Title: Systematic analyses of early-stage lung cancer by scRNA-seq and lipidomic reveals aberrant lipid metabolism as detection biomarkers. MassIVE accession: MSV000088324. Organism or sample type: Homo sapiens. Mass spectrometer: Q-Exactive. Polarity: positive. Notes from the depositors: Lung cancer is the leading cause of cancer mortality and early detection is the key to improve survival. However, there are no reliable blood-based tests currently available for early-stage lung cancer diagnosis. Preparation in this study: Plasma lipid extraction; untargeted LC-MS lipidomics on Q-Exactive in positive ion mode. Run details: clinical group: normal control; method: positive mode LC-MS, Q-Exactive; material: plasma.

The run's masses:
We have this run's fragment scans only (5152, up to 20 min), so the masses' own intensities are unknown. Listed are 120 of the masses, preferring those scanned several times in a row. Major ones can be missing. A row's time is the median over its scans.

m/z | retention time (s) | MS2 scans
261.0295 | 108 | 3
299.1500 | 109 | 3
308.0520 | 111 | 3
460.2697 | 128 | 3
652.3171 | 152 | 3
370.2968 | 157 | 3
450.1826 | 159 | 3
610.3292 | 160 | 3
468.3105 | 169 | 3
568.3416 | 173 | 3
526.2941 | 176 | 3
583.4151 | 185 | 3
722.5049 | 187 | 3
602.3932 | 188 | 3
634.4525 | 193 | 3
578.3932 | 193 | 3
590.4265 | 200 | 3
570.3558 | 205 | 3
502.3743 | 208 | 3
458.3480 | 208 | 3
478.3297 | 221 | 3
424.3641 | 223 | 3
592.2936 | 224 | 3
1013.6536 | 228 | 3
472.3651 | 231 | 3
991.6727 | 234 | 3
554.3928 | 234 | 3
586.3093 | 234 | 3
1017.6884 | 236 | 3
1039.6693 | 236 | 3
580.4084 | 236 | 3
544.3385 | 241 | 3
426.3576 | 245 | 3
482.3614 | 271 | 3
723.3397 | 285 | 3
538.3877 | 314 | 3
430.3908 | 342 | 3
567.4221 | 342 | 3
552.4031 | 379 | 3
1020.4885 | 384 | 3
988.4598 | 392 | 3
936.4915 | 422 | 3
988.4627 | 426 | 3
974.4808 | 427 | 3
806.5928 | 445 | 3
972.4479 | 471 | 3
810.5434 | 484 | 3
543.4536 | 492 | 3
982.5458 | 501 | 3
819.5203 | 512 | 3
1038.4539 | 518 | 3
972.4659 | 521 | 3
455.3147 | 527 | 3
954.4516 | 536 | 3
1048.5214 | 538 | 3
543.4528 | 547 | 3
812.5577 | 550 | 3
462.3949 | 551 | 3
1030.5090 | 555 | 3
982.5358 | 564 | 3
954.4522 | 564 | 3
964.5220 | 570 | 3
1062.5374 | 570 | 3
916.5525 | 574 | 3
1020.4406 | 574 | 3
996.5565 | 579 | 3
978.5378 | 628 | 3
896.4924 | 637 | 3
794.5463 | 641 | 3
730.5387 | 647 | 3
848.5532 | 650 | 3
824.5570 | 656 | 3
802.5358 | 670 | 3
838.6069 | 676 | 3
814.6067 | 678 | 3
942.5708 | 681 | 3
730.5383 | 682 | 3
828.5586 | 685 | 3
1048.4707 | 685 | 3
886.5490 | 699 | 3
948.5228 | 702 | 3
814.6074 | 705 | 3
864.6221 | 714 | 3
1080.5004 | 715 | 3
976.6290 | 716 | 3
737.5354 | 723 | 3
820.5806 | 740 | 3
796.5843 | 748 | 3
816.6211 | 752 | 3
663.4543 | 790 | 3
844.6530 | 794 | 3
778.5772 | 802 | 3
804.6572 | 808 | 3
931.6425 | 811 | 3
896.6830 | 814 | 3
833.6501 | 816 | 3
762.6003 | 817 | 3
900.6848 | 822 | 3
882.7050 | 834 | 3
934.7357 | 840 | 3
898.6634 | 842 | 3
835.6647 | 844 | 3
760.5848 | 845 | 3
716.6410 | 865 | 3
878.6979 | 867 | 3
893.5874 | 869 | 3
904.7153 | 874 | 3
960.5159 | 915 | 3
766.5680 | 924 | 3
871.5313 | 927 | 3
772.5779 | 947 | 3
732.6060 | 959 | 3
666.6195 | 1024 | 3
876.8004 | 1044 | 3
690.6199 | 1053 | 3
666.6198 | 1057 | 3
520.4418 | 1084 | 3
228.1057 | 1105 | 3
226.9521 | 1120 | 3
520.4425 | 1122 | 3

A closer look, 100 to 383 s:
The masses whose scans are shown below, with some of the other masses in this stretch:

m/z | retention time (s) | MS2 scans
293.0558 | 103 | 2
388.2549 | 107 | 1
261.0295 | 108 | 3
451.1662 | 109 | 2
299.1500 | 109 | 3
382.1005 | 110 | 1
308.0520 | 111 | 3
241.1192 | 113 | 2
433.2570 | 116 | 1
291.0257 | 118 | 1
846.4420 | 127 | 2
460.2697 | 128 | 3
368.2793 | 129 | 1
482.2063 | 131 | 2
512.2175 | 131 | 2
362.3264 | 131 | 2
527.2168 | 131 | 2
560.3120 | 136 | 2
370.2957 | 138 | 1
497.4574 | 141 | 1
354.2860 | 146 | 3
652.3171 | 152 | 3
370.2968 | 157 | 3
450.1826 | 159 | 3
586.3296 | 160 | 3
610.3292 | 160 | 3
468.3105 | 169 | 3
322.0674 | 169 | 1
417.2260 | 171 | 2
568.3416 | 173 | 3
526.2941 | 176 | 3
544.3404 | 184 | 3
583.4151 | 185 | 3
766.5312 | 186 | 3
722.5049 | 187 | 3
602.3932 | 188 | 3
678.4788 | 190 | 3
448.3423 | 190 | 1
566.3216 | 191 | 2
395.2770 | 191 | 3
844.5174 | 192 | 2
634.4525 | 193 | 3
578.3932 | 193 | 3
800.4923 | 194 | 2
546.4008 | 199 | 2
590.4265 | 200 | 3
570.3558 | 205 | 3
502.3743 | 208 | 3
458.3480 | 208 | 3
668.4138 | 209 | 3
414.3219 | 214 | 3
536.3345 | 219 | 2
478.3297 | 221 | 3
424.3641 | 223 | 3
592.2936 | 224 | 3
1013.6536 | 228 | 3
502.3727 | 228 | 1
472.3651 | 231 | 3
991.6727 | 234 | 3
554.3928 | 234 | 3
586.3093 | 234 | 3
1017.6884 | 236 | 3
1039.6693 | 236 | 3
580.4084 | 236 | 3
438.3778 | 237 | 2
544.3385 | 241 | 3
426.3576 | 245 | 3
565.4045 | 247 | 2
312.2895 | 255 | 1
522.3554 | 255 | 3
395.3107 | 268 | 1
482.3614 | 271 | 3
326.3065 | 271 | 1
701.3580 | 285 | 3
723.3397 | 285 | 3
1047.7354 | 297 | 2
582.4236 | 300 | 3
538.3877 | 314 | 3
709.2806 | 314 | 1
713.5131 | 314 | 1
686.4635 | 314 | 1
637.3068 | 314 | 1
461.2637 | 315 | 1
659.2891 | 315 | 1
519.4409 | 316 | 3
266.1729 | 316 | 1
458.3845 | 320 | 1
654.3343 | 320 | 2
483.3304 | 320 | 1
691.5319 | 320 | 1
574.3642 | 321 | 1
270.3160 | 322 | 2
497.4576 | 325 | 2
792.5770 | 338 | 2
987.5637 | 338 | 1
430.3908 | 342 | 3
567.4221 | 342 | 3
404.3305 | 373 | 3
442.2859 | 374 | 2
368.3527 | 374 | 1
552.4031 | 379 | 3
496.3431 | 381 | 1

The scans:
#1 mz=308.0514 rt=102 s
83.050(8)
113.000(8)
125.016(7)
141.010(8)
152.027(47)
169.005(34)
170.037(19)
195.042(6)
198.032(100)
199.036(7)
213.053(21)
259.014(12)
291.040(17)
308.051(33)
Level 3: C15H14ClNO2S | [M+H]+ | Clopidogrel carboxylic acid or isomer | O=C(O)C(c1ccccc1Cl)N1CCc2sccc2C1.
Fragment ions:
308.051 C15H15ClNO2S+ (precursor)
198.032 C9H9ClNO2+
170.037 C8H9ClNO+
169.005 C8H6ClO2+
152.027 C8H7ClN+
141.010 C7H6ClO+
125.016 C7H6Cl+

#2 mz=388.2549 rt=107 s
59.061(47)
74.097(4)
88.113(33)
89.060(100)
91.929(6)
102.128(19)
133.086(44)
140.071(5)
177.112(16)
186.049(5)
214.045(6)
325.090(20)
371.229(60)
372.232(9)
Composition C16H38NO9+; not identified further.
Fragment ions:
371.229 C16H35O9+ (loss of NH3)
177.112 C8H17O4+
133.086 C6H13O3+
89.060 C4H9O2+

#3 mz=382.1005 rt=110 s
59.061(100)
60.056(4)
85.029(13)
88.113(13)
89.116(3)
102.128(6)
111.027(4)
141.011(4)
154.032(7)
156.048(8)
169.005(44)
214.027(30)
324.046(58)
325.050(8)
By mass alone: 102.128 C6H16N+, 88.113 C5H14N+, 85.029 C4H5O2+, 59.061 C2H7N2+. Formula candidates: C15H20N5O3S2+ 0.08. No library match.

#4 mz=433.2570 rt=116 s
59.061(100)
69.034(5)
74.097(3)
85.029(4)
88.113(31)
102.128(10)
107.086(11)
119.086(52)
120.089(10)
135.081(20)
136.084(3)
By mass alone: 119.086 C9H11+, 107.086 C8H11+, 102.128 C6H16N+, 88.113 C5H14N+, 59.061 C2H7N2+. No formula scored well. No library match.

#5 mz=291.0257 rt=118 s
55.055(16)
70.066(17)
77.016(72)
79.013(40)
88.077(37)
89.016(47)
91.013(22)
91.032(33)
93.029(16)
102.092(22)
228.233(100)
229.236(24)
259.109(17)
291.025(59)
By mass alone: 88.077 C4H10NO+, 70.066 C4H8N+, 55.055 C4H7+. No formula scored well. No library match.

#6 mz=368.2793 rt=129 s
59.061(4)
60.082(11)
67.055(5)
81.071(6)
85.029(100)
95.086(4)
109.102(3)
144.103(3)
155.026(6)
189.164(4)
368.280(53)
CAR 14:2, C21H37NO4, [M+H]+; acylcarnitine by its class-specific fragments. The chain is known only by its carbons and double bonds.
Fragment ions:
368.280 C21H38NO4+ (precursor)
95.086 C7H11+
85.029 C4H5O2+
81.071 C6H9+
67.055 C5H7+
60.082 C3H10N+

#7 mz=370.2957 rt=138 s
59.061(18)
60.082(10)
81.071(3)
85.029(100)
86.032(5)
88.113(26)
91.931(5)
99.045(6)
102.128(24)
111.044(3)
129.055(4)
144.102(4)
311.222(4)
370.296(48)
acylcarnitine; CAR 14:1; C21H39NO4; [M+H]+.
Fragment ions:
370.296 C21H40NO4+ (precursor)
144.102 C7H14NO2+
102.128 C6H16N+
99.045 C5H7O2+
88.113 C5H14N+
85.029 C4H5O2+
60.082 C3H10N+

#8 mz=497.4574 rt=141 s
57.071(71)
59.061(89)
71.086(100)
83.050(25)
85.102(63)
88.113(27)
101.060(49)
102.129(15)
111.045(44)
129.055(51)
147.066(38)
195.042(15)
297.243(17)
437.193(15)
Composition C31H61O4+; not identified further.
Fragment ions:
297.243 C18H33O3+
147.066 C6H11O4+
129.055 C6H9O3+
111.045 C6H7O2+
101.060 C5H9O2+
85.102 C6H13+
83.050 C5H7O+
71.086 C5H11+
57.071 C4H9+

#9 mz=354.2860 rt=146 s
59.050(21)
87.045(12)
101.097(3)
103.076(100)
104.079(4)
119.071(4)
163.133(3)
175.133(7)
C17H40NO6+; most likely C17H36O6 as [M+NH4]+. No structure assigned. Class: Organooxygen compounds.
Candidates for C17H36O6 [M+NH4]+, with the chance of each:
0.42 CCCCOCCOCCOCOCCOCCOCCCC
0.58 not listed
Fragment ions:
175.133 C9H19O3+
103.076 C5H11O2+
87.045 C4H7O2+
59.050 C3H7O+

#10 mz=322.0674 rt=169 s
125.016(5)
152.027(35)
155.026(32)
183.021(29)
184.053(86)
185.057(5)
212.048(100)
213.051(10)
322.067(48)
Putatively Clopidogrel (C16H16ClNO2S, [M+H]+): COC(=O)C(c1ccccc1Cl)N1CCc2sccc2C1.
Fragment ions:
322.067 C16H17ClNO2S+ (precursor)
212.048 C10H11ClNO2+
184.053 C9H11ClNO+
183.021 C9H8ClO2+ (*C(C(=O)OC)c1ccccc1Cl)
155.026 C8H8ClO+
152.027 C8H7ClN+
125.016 C7H6Cl+ chlorobenzyl

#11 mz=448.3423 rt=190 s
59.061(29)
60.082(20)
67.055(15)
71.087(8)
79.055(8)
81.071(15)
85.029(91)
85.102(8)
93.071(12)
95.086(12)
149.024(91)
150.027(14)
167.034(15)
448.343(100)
Fragments are those of a acylcarnitine. Mass fits CAR 20:4, C27H45NO4, as [M+H]+.
Fragment ions:
448.343 C27H46NO4+ (precursor)
167.034 C8H7O4+
149.024 C8H5O3+
95.086 C7H11+
93.071 C7H9+
85.102 C6H13+
85.029 C4H5O2+
81.071 C6H9+
79.055 C6H7+
71.087 C5H11+
67.055 C5H7+
60.082 C3H10N+

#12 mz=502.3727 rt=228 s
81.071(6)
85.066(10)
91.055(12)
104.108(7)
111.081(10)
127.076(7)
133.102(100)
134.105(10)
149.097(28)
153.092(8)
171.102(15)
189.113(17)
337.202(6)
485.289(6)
Tentative composition C27H52NO7+.
Candidates for C27H48O7 [M+NH4]+, with the chance of each:
0.41 CCCCCCCCCc1ccc(OCCOCCOCCOCCOCCOCCO)cc1
0.59 not listed
Fragment ions:
189.113 C9H17O4+
171.102 C9H15O3+
153.092 C9H13O2+
149.097 C10H13O+
133.102 C10H13+
127.076 C7H11O2+
111.081 C7H11O+
91.055 C7H7+
85.066 C5H9O+
81.071 C6H9+

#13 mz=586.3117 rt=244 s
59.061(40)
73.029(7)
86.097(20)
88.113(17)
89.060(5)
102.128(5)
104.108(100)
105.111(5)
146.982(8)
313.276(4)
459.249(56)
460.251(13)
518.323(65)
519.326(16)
By mass alone: 104.108 C5H14NO+, 102.128 C6H16N+, 88.113 C5H14N+, 86.097 C5H12N+, 73.029 C3H5O2+, 59.061 C2H7N2+. No formula scored well. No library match.

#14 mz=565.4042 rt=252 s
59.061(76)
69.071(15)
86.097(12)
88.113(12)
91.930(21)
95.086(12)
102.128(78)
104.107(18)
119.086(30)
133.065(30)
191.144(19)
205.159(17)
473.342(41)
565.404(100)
By mass alone: 104.107 C5H14NO+, 102.128 C6H16N+, 95.086 C7H11+, 88.113 C5H14N+, 86.097 C5H12N+, 69.071 C5H9+, 59.061 C2H7N2+. No formula scored well. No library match.

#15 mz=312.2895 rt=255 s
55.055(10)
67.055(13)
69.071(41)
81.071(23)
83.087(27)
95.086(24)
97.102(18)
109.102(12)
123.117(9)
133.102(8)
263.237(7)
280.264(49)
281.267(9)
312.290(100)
Composition C19H38NO2+; not identified further.
Fragment ions:
312.290 C19H38NO2+ (precursor)
280.264 C18H34NO+ (loss of CH4O)
263.237 C18H31O+
133.102 C10H13+
123.117 C9H15+
109.102 C8H13+
97.102 C7H13+
95.086 C7H11+
83.087 C6H11+
81.071 C6H9+
69.071 C5H9+
67.055 C5H7+
55.055 C4H7+

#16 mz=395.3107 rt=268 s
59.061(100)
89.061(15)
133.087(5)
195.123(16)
Tentative composition C19H43N2O6+. This ion alone may not settle the call.
Fragment ions:
195.123 C8H19O5+
133.087 C6H13O3+
89.061 C4H9O2+
59.061 C2H7N2+

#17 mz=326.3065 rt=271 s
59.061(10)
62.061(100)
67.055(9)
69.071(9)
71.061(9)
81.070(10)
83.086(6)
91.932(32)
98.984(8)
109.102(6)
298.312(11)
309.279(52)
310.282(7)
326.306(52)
N-acylethanolamine; NAE 18:1; C20H39NO2; [M+H]+.
Fragment ions:
326.306 C20H40NO2+ (precursor)
309.279 C20H37O2+ (loss of NH3)
298.312 C19H40NO+ (loss of CO)
109.102 C8H13+
83.086 C6H11+
81.070 C6H9+
69.071 C5H9+
67.055 C5H7+
62.061 C2H8NO+

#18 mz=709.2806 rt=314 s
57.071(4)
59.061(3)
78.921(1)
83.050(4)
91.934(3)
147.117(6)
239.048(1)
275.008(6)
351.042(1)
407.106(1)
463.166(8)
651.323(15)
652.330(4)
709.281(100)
By mass alone: 59.061 C2H7N2+, 57.071 C4H9+. No formula scored well. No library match.

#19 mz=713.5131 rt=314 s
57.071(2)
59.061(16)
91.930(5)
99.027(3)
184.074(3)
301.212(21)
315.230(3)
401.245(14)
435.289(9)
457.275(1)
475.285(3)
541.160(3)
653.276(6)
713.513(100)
By mass alone: 59.061 C2H7N2+, 57.071 C4H9+. No formula scored well. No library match.

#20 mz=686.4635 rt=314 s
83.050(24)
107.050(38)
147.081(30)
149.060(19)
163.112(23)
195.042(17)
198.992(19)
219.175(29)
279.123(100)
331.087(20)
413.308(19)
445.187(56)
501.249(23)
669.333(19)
C40H64NO8+; most likely C40H60O8 as [M+NH4]+. No structure assigned.
Candidates for C40H60O8 [M+NH4]+, with the chance of each:
0.15 CC(C)(C)c1cc(CCC(=O)OCC2(COC(=O)CCc3cc(C(C)(C)C)c(O)c(C(C)(C)C)c3)COCOC2)cc(C(C)(C)C)c1O (in silico)
0.04 CC(COC=O)(COC(=O)CCc1cc(C(C)(C)C)c(O)c(C(C)(C)C)c1)COC(=O)CCc1cc(C(C)(C)C)c(O)c(C(C)(C)C)c1
0.81 not listed
Fragment ions:
501.249 C28H37O8+
445.187 C24H29O8+
413.308 C27H41O3+
279.123 C15H19O5+
219.175 C15H23O+
163.112 C11H15O+
149.060 C9H9O2+
147.081 C10H11O+
107.050 C7H7O+
83.050 C5H7O+

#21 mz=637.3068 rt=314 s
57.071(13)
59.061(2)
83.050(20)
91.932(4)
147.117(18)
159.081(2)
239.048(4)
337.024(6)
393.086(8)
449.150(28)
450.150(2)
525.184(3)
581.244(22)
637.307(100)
Tentative composition C33H51O8P2+.
Fragment ions:
637.307 C33H51O8P2+ (precursor)
581.244 C29H43O8P2+ (loss of C4H8)
525.184 C25H35O8P2+
449.150 C19H31O8P2+
393.086 C15H23O8P2+
239.048 C11H12O4P+
159.081 C11H11O+
147.117 C11H15+
83.050 C5H7O+
57.071 C4H9+

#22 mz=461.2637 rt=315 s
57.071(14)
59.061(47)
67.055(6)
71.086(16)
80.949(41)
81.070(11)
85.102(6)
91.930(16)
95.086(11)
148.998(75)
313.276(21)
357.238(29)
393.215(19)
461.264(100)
C21H43NaO7P+; most likely C21H43O7P as [M+Na]+. No structure assigned.

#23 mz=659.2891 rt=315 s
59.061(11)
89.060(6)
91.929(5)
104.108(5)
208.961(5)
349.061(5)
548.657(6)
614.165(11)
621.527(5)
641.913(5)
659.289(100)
Tentative composition C33H50NaO8P2+. This ion alone may not settle the call.

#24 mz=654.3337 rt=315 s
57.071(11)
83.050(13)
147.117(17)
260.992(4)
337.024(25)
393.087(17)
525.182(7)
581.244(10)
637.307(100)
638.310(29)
Tentatively CC(C)(C)c1ccc(OP2(=O)OCC3(CO2)COP(=O)(Oc2ccc(C(C)(C)C)cc2C(C)(C)C)OC3)c(C(C)(C)C)c1 (C33H50O8P2, [M+NH4]+).
Candidates for C33H50O8P2 [M+NH4]+, with the chance of each:
0.62 CC(C)(C)c1ccc(OP2(=O)OCC3(CO2)COP(=O)(Oc2ccc(C(C)(C)C)cc2C(C)(C)C)OC3)c(C(C)(C)C)c1
0.38 not listed
Fragment ions:
637.307 C33H51O8P2+ (loss of NH3)
581.244 C29H43O8P2+ (loss of C4H11N)
525.182 C25H35O8P2+
393.087 C15H23O8P2+
260.992 C5H11O8P2+
147.117 C11H15+
83.050 C5H7O+
57.071 C4H9+

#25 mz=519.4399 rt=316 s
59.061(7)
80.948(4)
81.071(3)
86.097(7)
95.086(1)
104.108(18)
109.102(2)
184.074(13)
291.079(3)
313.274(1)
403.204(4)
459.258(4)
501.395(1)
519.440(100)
By mass alone: 104.108 C5H14NO+, 95.086 C7H11+, 86.097 C5H12N+, 81.071 C6H9+, 59.061 C2H7N2+. No formula scored well. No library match.

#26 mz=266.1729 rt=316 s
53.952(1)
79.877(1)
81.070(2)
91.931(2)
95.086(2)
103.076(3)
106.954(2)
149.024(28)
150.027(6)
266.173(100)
Composition C13H25NNaO3+; not identified further. This ion alone may not settle the call.

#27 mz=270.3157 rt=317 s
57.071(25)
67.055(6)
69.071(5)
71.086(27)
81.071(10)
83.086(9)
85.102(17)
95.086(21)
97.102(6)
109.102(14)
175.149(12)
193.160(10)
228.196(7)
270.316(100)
Composition C18H40N+; not identified further.

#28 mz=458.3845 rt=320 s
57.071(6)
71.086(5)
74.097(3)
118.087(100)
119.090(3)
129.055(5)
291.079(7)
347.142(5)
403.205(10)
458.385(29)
By mass alone: 118.087 C5H12NO2+, 71.086 C5H11+, 57.071 C4H9+. Formula candidates: C26H52NO5+ 0.45. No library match. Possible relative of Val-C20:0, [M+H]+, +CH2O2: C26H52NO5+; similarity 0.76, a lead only.

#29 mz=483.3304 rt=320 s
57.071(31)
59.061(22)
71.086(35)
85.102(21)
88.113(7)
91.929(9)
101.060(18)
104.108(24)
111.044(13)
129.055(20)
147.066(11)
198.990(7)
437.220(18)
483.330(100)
By mass alone: 104.108 C5H14NO+, 88.113 C5H14N+, 85.102 C6H13+, 71.086 C5H11+, 59.061 C2H7N2+, 57.071 C4H9+. No formula scored well. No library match.

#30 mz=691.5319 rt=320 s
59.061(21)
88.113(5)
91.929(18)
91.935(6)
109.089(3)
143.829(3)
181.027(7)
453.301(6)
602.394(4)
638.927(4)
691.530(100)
By mass alone: 88.113 C5H14N+, 59.061 C2H7N2+. No formula scored well. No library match.

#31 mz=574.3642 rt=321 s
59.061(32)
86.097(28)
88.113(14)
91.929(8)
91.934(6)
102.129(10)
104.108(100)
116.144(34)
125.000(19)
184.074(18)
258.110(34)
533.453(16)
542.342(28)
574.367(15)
Tentative composition C28H58KNO6P+.
Fragment ions:
574.367 C28H58KNO6P+ (precursor)
542.342 C27H54KNO5P+ (loss of CH4O)
116.144 C7H18N+
104.108 C5H14NO+
102.129 C6H16N+
88.113 C5H14N+
86.097 C5H12N+

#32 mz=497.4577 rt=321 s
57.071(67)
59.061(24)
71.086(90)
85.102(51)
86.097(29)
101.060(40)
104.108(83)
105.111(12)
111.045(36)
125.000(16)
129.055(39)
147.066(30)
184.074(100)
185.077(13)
By mass alone: 104.108 C5H14NO+, 86.097 C5H12N+, 85.102 C6H13+, 71.086 C5H11+, 59.061 C2H7N2+, 57.071 C4H9+. No formula scored well. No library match.

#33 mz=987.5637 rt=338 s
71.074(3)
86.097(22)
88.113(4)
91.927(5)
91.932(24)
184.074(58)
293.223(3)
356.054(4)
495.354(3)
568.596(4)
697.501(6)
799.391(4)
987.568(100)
By mass alone: 88.113 C5H14N+, 86.097 C5H12N+. No formula scored well. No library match.

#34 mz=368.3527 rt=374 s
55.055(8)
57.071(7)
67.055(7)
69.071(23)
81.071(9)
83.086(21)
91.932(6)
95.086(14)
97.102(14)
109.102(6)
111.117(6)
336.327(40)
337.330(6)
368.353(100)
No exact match. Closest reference: FA 22:1 ([M+H]+ 339.3258), shifted by +29.0265 (+CH3N). 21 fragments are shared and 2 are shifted. Formula C23H45NO2, [M+H]+. The link is tentative.
Fragment ions:
368.353 C23H46NO2+ (precursor)
111.117 C8H15+
109.102 C8H13+
97.102 C7H13+
95.086 C7H11+
83.086 C6H11+
81.071 C6H9+
69.071 C5H9+
67.055 C5H7+
57.071 C4H9+
55.055 C4H7+

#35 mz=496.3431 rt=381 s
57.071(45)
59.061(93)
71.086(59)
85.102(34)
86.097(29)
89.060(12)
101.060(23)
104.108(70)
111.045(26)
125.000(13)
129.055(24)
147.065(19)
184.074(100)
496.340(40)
Composition C24H51NO7P+; not identified further. Class: Glycerophospholipids.
Fragment ions:
496.340 C24H51NO7P+ (precursor)
147.065 C6H11O4+
129.055 C6H9O3+
125.000 C2H6O4P+
111.045 C6H7O2+
104.108 C5H14NO+
101.060 C5H9O2+
86.097 C5H12N+
85.102 C6H13+
71.086 C5H11+
57.071 C4H9+

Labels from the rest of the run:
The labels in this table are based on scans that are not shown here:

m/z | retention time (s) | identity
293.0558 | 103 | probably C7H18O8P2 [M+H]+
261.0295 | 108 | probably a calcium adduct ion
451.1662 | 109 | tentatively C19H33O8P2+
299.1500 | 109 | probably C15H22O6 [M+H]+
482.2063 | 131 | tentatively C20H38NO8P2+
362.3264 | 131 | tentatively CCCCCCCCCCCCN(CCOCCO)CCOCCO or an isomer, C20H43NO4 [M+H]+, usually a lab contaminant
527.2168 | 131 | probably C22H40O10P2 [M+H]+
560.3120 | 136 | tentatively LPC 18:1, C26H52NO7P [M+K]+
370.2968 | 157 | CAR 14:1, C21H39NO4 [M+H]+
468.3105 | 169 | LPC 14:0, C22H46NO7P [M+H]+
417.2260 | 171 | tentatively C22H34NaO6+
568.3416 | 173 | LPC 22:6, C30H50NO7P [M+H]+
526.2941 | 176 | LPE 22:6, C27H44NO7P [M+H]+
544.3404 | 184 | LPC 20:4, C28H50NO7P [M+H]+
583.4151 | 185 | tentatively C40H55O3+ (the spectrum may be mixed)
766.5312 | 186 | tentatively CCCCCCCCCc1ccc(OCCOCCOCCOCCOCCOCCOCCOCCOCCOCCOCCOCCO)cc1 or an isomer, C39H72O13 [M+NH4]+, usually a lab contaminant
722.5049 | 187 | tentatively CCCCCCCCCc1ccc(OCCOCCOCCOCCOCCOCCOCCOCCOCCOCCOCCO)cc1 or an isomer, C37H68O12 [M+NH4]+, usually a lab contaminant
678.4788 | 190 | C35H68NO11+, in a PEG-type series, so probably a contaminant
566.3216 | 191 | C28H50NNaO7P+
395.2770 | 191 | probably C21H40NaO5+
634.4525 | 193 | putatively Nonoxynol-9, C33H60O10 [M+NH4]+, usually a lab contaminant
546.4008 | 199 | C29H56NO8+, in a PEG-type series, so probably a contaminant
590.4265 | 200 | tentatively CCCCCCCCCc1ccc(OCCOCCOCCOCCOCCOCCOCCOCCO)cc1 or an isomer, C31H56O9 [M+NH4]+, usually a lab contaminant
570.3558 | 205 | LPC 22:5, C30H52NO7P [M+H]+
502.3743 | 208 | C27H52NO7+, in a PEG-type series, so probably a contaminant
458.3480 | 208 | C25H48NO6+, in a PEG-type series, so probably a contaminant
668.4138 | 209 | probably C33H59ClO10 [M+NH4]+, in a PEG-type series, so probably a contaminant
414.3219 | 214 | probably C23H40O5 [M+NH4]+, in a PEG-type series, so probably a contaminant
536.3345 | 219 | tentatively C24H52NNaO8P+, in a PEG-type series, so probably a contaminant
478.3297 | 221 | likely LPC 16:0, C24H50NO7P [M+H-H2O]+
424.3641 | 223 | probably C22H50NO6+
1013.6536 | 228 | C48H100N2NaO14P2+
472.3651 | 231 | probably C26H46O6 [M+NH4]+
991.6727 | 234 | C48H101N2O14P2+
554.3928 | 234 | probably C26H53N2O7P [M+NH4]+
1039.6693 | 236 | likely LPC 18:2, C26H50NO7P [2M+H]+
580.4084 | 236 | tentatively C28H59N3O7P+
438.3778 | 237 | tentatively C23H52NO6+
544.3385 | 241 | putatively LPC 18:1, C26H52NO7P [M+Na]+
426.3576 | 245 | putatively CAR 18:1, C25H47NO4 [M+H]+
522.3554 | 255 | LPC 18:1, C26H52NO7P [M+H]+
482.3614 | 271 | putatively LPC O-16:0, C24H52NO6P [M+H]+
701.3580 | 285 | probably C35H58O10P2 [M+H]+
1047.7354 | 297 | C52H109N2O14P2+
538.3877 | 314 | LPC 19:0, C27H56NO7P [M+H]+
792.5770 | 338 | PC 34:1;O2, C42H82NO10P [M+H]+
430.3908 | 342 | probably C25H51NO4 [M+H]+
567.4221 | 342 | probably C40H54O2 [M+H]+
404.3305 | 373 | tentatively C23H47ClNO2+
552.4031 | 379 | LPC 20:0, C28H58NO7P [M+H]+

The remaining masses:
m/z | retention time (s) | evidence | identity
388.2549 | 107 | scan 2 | C16H38NO9+
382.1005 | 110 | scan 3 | unassigned
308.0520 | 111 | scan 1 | tentatively Clopidogrel carboxylic acid or an isomer, C15H14ClNO2S [M+H]+
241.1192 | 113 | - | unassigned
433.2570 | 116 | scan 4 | unassigned
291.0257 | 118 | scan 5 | unassigned
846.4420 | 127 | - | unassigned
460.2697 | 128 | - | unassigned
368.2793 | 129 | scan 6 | CAR 14:2, C21H37NO4 [M+H]+
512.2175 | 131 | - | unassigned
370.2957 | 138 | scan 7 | CAR 14:1, C21H39NO4 [M+H]+
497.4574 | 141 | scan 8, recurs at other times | C31H61O4+ (perhaps background, or a peak's tail)
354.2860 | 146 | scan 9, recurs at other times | probably C17H36O6 [M+NH4]+ (perhaps background, or a peak's tail)
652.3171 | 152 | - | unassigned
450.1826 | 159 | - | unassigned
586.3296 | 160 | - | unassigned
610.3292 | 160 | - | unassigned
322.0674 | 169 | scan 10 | putatively Clopidogrel, C16H16ClNO2S [M+H]+
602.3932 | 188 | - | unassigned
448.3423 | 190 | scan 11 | CAR 20:4, C27H45NO4 [M+H]+
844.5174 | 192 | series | likely an ethoxylated polymer, one of a series 44.026 Da apart in neutral mass
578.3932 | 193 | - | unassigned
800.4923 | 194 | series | likely an ethoxylated polymer, one of a series 44.026 Da apart in neutral mass
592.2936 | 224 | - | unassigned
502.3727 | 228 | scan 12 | tentatively C27H52NO7+
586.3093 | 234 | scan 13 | unassigned
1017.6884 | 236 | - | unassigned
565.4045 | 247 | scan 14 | unassigned
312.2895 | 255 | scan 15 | C19H38NO2+
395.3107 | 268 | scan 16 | tentatively C19H43N2O6+
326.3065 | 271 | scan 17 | NAE 18:1, C20H39NO2 [M+H]+
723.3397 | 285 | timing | probably [M+Na]+ of the molecule that gives 701.3580 (C35H58O10P2)
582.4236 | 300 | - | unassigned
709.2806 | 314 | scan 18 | unassigned
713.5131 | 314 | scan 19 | unassigned
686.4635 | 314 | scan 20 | probably C40H60O8 [M+NH4]+
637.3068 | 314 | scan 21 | tentatively C33H51O8P2+
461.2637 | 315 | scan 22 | probably C21H43O7P [M+Na]+
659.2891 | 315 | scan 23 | tentatively C33H50NaO8P2+
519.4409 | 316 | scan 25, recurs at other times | unassigned (perhaps background, or a peak's tail)
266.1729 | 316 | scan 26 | probably C13H25NNaO3+
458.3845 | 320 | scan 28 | unassigned
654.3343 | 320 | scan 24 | tentatively CC(C)(C)c1ccc(OP2(=O)OCC3(CO2)COP(=O)(Oc2ccc(C(C)(C)C)cc2C(C)(C)C)OC3)c(C(C)(C)C)c1, C33H50O8P2 [M+NH4]+, usually a lab contaminant
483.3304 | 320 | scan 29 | unassigned
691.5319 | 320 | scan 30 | unassigned
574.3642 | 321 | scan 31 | tentatively C28H58KNO6P+
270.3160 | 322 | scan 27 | probably C18H40N+
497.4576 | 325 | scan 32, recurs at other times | unassigned (perhaps background, or a peak's tail)
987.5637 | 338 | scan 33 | unassigned
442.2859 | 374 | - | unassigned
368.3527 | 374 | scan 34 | probably C23H45NO2 [M+H]+
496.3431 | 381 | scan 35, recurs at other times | C24H51NO7P+ (perhaps background, or a peak's tail)

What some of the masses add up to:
- At 285 s, 2 masses probably come from one molecule, C35H58O10P2: 701.3580 [M+H]+ and 723.3397 [M+Na]+.